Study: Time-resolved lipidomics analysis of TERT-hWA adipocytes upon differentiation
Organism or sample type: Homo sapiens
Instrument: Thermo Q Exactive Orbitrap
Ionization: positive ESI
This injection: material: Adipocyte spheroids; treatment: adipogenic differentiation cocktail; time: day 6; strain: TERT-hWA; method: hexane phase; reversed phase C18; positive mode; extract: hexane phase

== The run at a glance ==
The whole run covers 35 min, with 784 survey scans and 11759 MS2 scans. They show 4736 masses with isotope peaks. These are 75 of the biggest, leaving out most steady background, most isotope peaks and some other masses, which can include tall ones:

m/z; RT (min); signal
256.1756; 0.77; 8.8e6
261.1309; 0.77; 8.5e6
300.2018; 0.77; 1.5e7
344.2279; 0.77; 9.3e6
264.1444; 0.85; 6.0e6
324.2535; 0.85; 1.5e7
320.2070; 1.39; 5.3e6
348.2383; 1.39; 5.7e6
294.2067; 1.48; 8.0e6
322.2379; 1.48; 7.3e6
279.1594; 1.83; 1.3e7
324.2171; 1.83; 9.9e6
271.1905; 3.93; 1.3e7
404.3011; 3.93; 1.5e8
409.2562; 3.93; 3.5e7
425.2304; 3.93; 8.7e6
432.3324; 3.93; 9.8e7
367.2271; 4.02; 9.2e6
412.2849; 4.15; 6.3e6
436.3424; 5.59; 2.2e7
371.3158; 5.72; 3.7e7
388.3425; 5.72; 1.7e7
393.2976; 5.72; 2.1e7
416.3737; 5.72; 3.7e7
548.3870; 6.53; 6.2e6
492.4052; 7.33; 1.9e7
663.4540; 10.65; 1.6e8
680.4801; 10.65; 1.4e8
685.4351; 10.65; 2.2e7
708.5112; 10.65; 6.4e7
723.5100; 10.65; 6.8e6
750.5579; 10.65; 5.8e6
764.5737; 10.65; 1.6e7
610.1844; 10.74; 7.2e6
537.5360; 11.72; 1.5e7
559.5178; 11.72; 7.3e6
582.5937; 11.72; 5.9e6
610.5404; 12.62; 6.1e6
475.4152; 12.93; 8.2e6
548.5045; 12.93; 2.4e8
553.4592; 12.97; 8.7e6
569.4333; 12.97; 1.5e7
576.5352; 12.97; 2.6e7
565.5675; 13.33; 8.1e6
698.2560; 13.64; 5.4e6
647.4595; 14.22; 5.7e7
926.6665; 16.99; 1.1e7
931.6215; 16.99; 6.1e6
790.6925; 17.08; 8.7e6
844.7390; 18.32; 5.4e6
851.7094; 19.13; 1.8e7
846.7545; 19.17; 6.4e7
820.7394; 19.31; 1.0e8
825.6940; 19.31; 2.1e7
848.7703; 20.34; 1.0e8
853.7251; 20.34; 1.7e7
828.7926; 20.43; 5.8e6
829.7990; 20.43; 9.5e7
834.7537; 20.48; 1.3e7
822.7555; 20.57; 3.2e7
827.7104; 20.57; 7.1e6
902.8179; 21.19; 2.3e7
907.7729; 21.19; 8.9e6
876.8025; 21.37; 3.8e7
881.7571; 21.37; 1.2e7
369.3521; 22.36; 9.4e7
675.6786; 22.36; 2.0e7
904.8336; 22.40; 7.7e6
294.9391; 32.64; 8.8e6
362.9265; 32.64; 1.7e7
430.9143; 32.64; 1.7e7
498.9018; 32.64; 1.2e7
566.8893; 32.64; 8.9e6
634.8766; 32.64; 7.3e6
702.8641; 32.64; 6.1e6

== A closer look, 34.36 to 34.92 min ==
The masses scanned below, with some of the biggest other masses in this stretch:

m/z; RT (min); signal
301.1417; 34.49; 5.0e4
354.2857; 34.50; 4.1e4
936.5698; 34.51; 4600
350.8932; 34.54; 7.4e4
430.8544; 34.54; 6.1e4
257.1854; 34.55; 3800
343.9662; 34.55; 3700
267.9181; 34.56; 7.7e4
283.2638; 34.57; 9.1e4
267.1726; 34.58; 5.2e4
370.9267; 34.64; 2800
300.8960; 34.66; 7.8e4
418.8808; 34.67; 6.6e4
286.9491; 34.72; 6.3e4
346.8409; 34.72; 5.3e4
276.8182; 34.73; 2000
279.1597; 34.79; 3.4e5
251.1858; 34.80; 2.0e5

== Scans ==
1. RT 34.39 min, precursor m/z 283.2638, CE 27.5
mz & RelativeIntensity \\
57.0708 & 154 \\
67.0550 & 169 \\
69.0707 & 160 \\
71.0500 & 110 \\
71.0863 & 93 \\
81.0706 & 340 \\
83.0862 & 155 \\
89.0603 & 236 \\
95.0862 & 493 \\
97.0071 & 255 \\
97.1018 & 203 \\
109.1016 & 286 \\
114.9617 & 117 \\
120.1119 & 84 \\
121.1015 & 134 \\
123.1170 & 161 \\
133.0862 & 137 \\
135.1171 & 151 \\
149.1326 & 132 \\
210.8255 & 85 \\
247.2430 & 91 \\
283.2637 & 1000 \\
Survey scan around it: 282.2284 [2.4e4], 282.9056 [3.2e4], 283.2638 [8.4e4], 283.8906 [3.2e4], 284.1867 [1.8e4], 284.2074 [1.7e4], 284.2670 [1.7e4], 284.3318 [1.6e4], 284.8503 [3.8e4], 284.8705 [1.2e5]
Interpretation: Likely formula C18H34O2 ([M+H]+, ion C18H35O2+). Confidence 0.78.
Assigned peaks:
m/z 283.2637 precursor
m/z 247.2430 C18H31+
m/z 149.1326 C11H17+
m/z 135.1171 C10H15+
m/z 123.1170 C9H15+
m/z 121.1015 C9H13+
m/z 109.1016 C8H13+
m/z 97.1018 C7H13+
m/z 95.0862 C7H11+
m/z 83.0862 C6H11+
m/z 81.0706 C6H9+
m/z 71.0863 C5H11+
m/z 71.0500 C4H7O+
m/z 69.0707 C5H9+
m/z 67.0550 C5H7+
m/z 57.0708 C4H9+

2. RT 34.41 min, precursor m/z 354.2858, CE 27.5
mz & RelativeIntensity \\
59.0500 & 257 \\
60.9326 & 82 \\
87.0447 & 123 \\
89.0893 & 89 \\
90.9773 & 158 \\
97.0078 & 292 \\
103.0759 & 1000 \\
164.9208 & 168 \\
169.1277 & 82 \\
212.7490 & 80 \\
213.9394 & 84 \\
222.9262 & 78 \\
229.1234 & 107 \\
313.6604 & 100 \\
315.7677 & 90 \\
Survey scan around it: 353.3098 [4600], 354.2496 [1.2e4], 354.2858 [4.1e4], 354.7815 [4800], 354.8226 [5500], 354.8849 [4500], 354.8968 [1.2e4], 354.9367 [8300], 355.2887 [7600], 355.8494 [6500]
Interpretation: Tentatively CCCCOCCOCCOCOCCOCCOCCCC (C17H36O6, [M+NH4]+). This scan alone may not settle the call. Confidence 0.56.
Assigned peaks:
m/z 103.0759 C5H11O2+
m/z 87.0447 C4H7O2+
m/z 59.0500 C3H7O+
Chance of each structure for C17H36O6 [M+NH4]+:
CCCCOCCOCCOCOCCOCCOCCCC, p=0.56
something else, p=0.44

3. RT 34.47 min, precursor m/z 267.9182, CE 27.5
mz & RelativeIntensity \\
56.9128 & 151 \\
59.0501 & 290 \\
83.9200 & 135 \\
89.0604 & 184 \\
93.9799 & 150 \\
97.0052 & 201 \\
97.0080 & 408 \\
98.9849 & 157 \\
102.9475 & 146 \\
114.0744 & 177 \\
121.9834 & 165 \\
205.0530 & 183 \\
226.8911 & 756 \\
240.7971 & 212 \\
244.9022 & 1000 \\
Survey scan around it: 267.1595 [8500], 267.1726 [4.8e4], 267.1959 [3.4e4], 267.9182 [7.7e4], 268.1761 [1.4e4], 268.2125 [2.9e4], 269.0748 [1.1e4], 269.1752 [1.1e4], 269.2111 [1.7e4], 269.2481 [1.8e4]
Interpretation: Reads as inorganic or metal-containing ion. This scan alone may not settle the call. Confidence 0.78. The spectrum may be mixed.

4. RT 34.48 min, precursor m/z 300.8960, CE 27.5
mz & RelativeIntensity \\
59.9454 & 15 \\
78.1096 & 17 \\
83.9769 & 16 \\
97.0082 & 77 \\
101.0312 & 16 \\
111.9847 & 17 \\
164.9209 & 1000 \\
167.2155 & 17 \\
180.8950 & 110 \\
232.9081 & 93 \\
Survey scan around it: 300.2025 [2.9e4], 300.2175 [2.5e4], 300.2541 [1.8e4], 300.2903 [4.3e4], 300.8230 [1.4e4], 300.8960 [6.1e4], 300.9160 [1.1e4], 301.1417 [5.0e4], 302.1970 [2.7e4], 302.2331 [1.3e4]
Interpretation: Reads as inorganic or metal-containing ion. Confidence 0.80. The spectrum may be mixed.

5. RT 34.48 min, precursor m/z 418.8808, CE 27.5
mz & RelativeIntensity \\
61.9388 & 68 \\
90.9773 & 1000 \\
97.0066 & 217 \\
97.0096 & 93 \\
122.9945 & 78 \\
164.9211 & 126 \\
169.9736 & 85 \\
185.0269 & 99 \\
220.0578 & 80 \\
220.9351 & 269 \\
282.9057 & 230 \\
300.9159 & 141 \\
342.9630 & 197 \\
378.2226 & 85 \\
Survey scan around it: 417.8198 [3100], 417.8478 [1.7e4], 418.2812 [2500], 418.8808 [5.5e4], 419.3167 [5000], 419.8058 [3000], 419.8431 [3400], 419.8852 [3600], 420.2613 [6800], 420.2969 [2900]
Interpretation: Reads as inorganic or metal-containing ion. Confidence 0.80.

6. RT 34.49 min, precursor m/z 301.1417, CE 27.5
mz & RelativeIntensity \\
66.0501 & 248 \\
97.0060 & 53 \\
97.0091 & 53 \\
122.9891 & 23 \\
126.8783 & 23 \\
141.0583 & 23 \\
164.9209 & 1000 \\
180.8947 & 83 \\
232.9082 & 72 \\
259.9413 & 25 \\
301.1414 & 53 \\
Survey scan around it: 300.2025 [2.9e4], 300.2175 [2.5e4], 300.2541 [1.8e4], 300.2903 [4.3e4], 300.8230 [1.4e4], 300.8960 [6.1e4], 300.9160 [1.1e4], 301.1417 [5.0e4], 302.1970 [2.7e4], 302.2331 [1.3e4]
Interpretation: Composition C16H22NaO4+; not identified further. This ion alone may not settle the call. Some main peaks are unassigned, so the spectrum may be mixed. The spectrum may be mixed.

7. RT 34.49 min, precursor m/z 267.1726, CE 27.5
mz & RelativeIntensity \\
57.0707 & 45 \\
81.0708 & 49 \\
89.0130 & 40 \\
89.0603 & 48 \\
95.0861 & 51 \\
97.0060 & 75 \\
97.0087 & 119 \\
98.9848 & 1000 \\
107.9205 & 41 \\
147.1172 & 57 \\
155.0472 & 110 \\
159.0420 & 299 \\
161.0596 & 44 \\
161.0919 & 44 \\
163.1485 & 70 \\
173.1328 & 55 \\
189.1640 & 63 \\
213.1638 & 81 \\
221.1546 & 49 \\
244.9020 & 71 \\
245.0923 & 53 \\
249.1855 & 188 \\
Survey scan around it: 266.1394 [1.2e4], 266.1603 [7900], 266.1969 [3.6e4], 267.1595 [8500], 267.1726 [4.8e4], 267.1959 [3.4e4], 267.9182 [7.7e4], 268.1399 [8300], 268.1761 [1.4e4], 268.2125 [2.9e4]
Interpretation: Tentatively Tributyl phosphate, CCCCOP(=O)(OCCCC)OCCCC (C12H27O4P, [M+H]+). Confidence 0.57. Class: Organic phosphoric acids and derivatives. The spectrum may be mixed.
Assigned peaks:
m/z 163.1485 C12H19+
m/z 155.0472 C4H12O4P+
m/z 147.1172 C11H15+
m/z 98.9848 H4O4P+
m/z 97.0060 CH6O3P+
m/z 95.0861 C7H11+
m/z 81.0708 C6H9+
m/z 57.0707 C4H9+
Chance of each structure for C12H27O4P [M+H]+:
Tributyl phosphate, CCCCOP(=O)(OCCCC)OCCCC, p=0.57
Triisobutyl phosphate, CC(C)COP(=O)(OCC(C)C)OCC(C)C, p=0.05
something else, p=0.38

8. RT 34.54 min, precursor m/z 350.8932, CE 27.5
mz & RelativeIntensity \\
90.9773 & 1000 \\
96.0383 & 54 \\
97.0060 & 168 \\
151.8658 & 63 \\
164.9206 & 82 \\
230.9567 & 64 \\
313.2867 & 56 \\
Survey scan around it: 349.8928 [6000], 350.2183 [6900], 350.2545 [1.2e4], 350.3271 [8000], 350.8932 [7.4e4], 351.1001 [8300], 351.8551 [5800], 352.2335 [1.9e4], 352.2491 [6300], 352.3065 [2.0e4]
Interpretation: Reads as inorganic or metal-containing ion. Confidence 0.80.

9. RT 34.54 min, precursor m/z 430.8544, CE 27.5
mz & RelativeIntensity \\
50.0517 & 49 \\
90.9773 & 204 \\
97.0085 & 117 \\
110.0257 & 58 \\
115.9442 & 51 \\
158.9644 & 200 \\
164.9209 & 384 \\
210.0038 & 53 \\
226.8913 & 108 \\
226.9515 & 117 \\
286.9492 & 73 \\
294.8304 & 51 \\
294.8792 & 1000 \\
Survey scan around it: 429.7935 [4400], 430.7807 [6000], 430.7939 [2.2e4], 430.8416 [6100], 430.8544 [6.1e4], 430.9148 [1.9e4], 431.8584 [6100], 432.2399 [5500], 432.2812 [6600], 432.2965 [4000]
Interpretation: Reads as inorganic or metal-containing ion. Confidence 0.80.

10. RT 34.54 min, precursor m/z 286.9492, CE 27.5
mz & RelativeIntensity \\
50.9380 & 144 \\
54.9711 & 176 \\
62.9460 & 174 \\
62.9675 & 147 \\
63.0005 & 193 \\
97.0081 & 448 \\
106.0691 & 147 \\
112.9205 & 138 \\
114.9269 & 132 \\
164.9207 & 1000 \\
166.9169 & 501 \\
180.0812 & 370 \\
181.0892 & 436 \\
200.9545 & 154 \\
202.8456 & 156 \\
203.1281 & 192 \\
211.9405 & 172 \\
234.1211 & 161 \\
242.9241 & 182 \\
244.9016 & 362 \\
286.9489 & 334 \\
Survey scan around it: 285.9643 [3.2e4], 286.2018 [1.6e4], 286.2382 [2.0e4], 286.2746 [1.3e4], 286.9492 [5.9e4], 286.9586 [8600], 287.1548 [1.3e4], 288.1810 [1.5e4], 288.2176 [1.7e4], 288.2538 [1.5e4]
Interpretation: Reads as inorganic or metal-containing ion. Confidence 0.65. The spectrum may be mixed.

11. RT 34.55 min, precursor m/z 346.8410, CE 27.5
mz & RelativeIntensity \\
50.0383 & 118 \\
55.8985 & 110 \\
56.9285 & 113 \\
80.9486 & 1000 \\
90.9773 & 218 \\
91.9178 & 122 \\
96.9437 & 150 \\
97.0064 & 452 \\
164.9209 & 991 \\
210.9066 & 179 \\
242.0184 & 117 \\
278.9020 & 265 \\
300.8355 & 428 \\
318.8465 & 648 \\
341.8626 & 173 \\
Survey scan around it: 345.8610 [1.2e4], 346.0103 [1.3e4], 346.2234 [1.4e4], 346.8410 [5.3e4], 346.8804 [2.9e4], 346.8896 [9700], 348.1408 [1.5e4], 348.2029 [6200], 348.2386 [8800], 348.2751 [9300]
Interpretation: Reads as inorganic or metal-containing ion. Confidence 0.80.

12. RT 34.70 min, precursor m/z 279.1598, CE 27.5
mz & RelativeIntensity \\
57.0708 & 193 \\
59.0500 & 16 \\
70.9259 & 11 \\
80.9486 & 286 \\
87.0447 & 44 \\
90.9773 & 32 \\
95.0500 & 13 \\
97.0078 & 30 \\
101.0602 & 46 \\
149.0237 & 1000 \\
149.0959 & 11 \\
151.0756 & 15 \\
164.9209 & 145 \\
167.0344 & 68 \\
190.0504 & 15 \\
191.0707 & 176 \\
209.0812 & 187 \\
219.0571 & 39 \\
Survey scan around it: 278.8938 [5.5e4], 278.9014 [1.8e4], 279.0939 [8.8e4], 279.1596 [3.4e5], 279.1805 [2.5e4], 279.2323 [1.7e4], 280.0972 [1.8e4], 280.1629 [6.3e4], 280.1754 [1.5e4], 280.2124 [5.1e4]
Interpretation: Likely formula C16H22O4 ([M+H]+, ion C16H23O4+). Confidence 0.94. Class: Benzene and substituted derivatives.
Assigned peaks:
m/z 209.0812 C11H13O4+
m/z 191.0707 C11H11O3+
m/z 167.0344 C8H7O4+
m/z 149.0237 C8H5O3+
m/z 101.0602 C5H9O2+
m/z 87.0447 C4H7O2+
m/z 57.0708 C4H9+
Chance of each structure for C16H22O4 [M+H]+:
2-O-pentan-2-yl 1-O-propyl benzene-1,2-dicarboxylate, CCCOC(=O)c1ccccc1C(=O)OC(C)CCC, p=0.05
Dibutyl phthalate, CCCCOC(=O)c1ccccc1C(=O)OCCCC, p=0.04
Diisobutyl phthalate, CC(C)COC(=O)c1ccccc1C(=O)OCC(C)C, p=0.03
something else, p=0.88

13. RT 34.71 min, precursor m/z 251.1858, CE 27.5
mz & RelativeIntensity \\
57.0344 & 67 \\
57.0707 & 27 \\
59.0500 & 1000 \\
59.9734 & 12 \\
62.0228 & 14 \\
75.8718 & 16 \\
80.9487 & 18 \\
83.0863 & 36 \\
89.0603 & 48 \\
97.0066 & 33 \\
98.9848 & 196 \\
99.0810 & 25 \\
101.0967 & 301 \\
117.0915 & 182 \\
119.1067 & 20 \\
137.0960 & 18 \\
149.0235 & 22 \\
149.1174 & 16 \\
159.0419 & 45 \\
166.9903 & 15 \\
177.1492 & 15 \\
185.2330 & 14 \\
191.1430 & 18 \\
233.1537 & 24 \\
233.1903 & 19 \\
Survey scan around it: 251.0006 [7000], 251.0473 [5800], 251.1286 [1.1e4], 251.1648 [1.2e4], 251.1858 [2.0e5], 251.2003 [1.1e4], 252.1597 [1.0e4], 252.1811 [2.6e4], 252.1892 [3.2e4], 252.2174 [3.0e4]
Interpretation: Likely formula C12H26O5 ([M+H]+, ion C12H27O5+). Confidence 0.97. Class: Organooxygen compounds.
Assigned peaks:
m/z 117.0915 C6H13O2+
m/z 101.0967 C6H13O+
m/z 89.0603 C4H9O2+
m/z 59.0500 C3H7O+
m/z 57.0344 C3H5O+
Chance of each structure for C12H26O5 [M+H]+:
Tetrapropylene glycol, CC(O)COC(C)COC(C)COC(C)CO, p=0.31
1-[2-[2-(2-hydroxypropoxy)propoxy]propoxy]propan-2-ol, CC(O)COCC(C)OCC(C)OCC(C)O, p=0.06
3-[3-[3-(3-hydroxypropoxy)propoxy]propoxy]propan-1-ol, OCCCOCCCOCCCOCCCO, p=0.05
CC(O)COC(C)COCC(C)OCC(C)O, p=0.03
something else, p=0.55

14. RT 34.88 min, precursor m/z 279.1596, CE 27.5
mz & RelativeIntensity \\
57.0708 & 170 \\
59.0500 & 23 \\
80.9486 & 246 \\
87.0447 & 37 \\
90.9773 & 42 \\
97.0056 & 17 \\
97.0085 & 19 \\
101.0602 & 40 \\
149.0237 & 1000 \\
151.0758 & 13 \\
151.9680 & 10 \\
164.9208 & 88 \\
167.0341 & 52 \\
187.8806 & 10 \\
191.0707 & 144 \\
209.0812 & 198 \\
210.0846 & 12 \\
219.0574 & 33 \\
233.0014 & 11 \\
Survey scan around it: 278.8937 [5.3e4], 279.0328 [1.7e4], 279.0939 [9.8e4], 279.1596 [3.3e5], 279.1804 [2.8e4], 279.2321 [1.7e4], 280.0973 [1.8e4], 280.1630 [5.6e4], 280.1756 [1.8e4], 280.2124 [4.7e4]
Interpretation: Likely formula C16H22O4 ([M+H]+, ion C16H23O4+). Confidence 0.94. Class: Benzene and substituted derivatives.
Assigned peaks:
m/z 209.0812 C11H13O4+
m/z 191.0707 C11H11O3+
m/z 167.0341 C8H7O4+
m/z 149.0237 C8H5O3+
m/z 57.0708 C4H9+
Chance of each structure for C16H22O4 [M+H]+:
2-O-pentan-2-yl 1-O-propyl benzene-1,2-dicarboxylate, CCCOC(=O)c1ccccc1C(=O)OC(C)CCC, p=0.05
Dibutyl phthalate, CCCCOC(=O)c1ccccc1C(=O)OCCCC, p=0.04
Diisobutyl phthalate, CC(C)COC(=O)c1ccccc1C(=O)OCC(C)C, p=0.03
something else, p=0.88

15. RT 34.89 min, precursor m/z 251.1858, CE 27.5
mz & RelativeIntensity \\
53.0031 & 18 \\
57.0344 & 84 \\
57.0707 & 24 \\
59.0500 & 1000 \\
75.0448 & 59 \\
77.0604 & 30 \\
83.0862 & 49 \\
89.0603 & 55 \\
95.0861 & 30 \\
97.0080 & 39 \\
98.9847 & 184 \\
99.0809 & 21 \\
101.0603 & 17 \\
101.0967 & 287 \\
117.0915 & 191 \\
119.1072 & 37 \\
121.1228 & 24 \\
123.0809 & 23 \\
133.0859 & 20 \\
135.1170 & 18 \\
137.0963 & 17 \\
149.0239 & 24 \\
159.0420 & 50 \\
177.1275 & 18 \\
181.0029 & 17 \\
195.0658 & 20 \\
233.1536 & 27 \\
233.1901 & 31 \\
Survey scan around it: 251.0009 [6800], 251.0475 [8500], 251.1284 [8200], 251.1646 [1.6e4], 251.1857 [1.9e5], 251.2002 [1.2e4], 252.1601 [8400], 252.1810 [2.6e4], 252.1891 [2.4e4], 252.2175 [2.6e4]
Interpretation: Likely formula C12H26O5 ([M+H]+, ion C12H27O5+). Confidence 0.97. Class: Organooxygen compounds.
Assigned peaks:
m/z 117.0915 C6H13O2+
m/z 101.0967 C6H13O+
m/z 89.0603 C4H9O2+
m/z 83.0862 C6H11+
m/z 75.0448 C3H7O2+
m/z 59.0500 C3H7O+
m/z 57.0344 C3H5O+
Chance of each structure for C12H26O5 [M+H]+:
Tetrapropylene glycol, CC(O)COC(C)COC(C)COC(C)CO, p=0.31
1-[2-[2-(2-hydroxypropoxy)propoxy]propoxy]propan-2-ol, CC(O)COCC(C)OCC(C)OCC(C)O, p=0.06
3-[3-[3-(3-hydroxypropoxy)propoxy]propoxy]propan-1-ol, OCCCOCCCOCCCOCCCO, p=0.05
CC(O)COC(C)COCC(C)OCC(C)O, p=0.03
something else, p=0.55

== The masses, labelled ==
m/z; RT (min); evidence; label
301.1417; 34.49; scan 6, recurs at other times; probably C16H22NaO4+ (the spectrum may be mixed) (perhaps background, or a peak's tail)
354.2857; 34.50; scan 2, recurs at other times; tentatively CCCCOCCOCCOCOCCOCCOCCCC, C17H36O6 [M+NH4]+, usually a lab contaminant (perhaps background, or a peak's tail)
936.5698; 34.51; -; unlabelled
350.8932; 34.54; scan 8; probably an inorganic or metal-containing ion
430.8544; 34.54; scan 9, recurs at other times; probably an inorganic or metal-containing ion (perhaps background, or a peak's tail)
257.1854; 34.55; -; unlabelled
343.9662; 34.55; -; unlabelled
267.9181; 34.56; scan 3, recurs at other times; probably an inorganic or metal-containing ion (perhaps background, or a peak's tail)
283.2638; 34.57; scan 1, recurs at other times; probably C18H34O2 [M+H]+ (perhaps background, or a peak's tail)
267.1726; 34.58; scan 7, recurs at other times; tentatively Tributyl phosphate, C12H27O4P [M+H]+ (the spectrum may be mixed), usually a lab contaminant (perhaps background, or a peak's tail)
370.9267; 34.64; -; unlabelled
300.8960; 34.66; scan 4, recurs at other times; probably an inorganic or metal-containing ion (perhaps background, or a peak's tail)
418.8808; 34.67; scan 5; probably an inorganic or metal-containing ion
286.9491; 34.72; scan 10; probably an inorganic or metal-containing ion
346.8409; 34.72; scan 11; probably an inorganic or metal-containing ion
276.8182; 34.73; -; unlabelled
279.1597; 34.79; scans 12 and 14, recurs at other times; probably C16H22O4 [M+H]+ (perhaps background, or a peak's tail)
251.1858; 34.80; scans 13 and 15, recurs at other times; probably C12H26O5 [M+H]+ (perhaps background, or a peak's tail)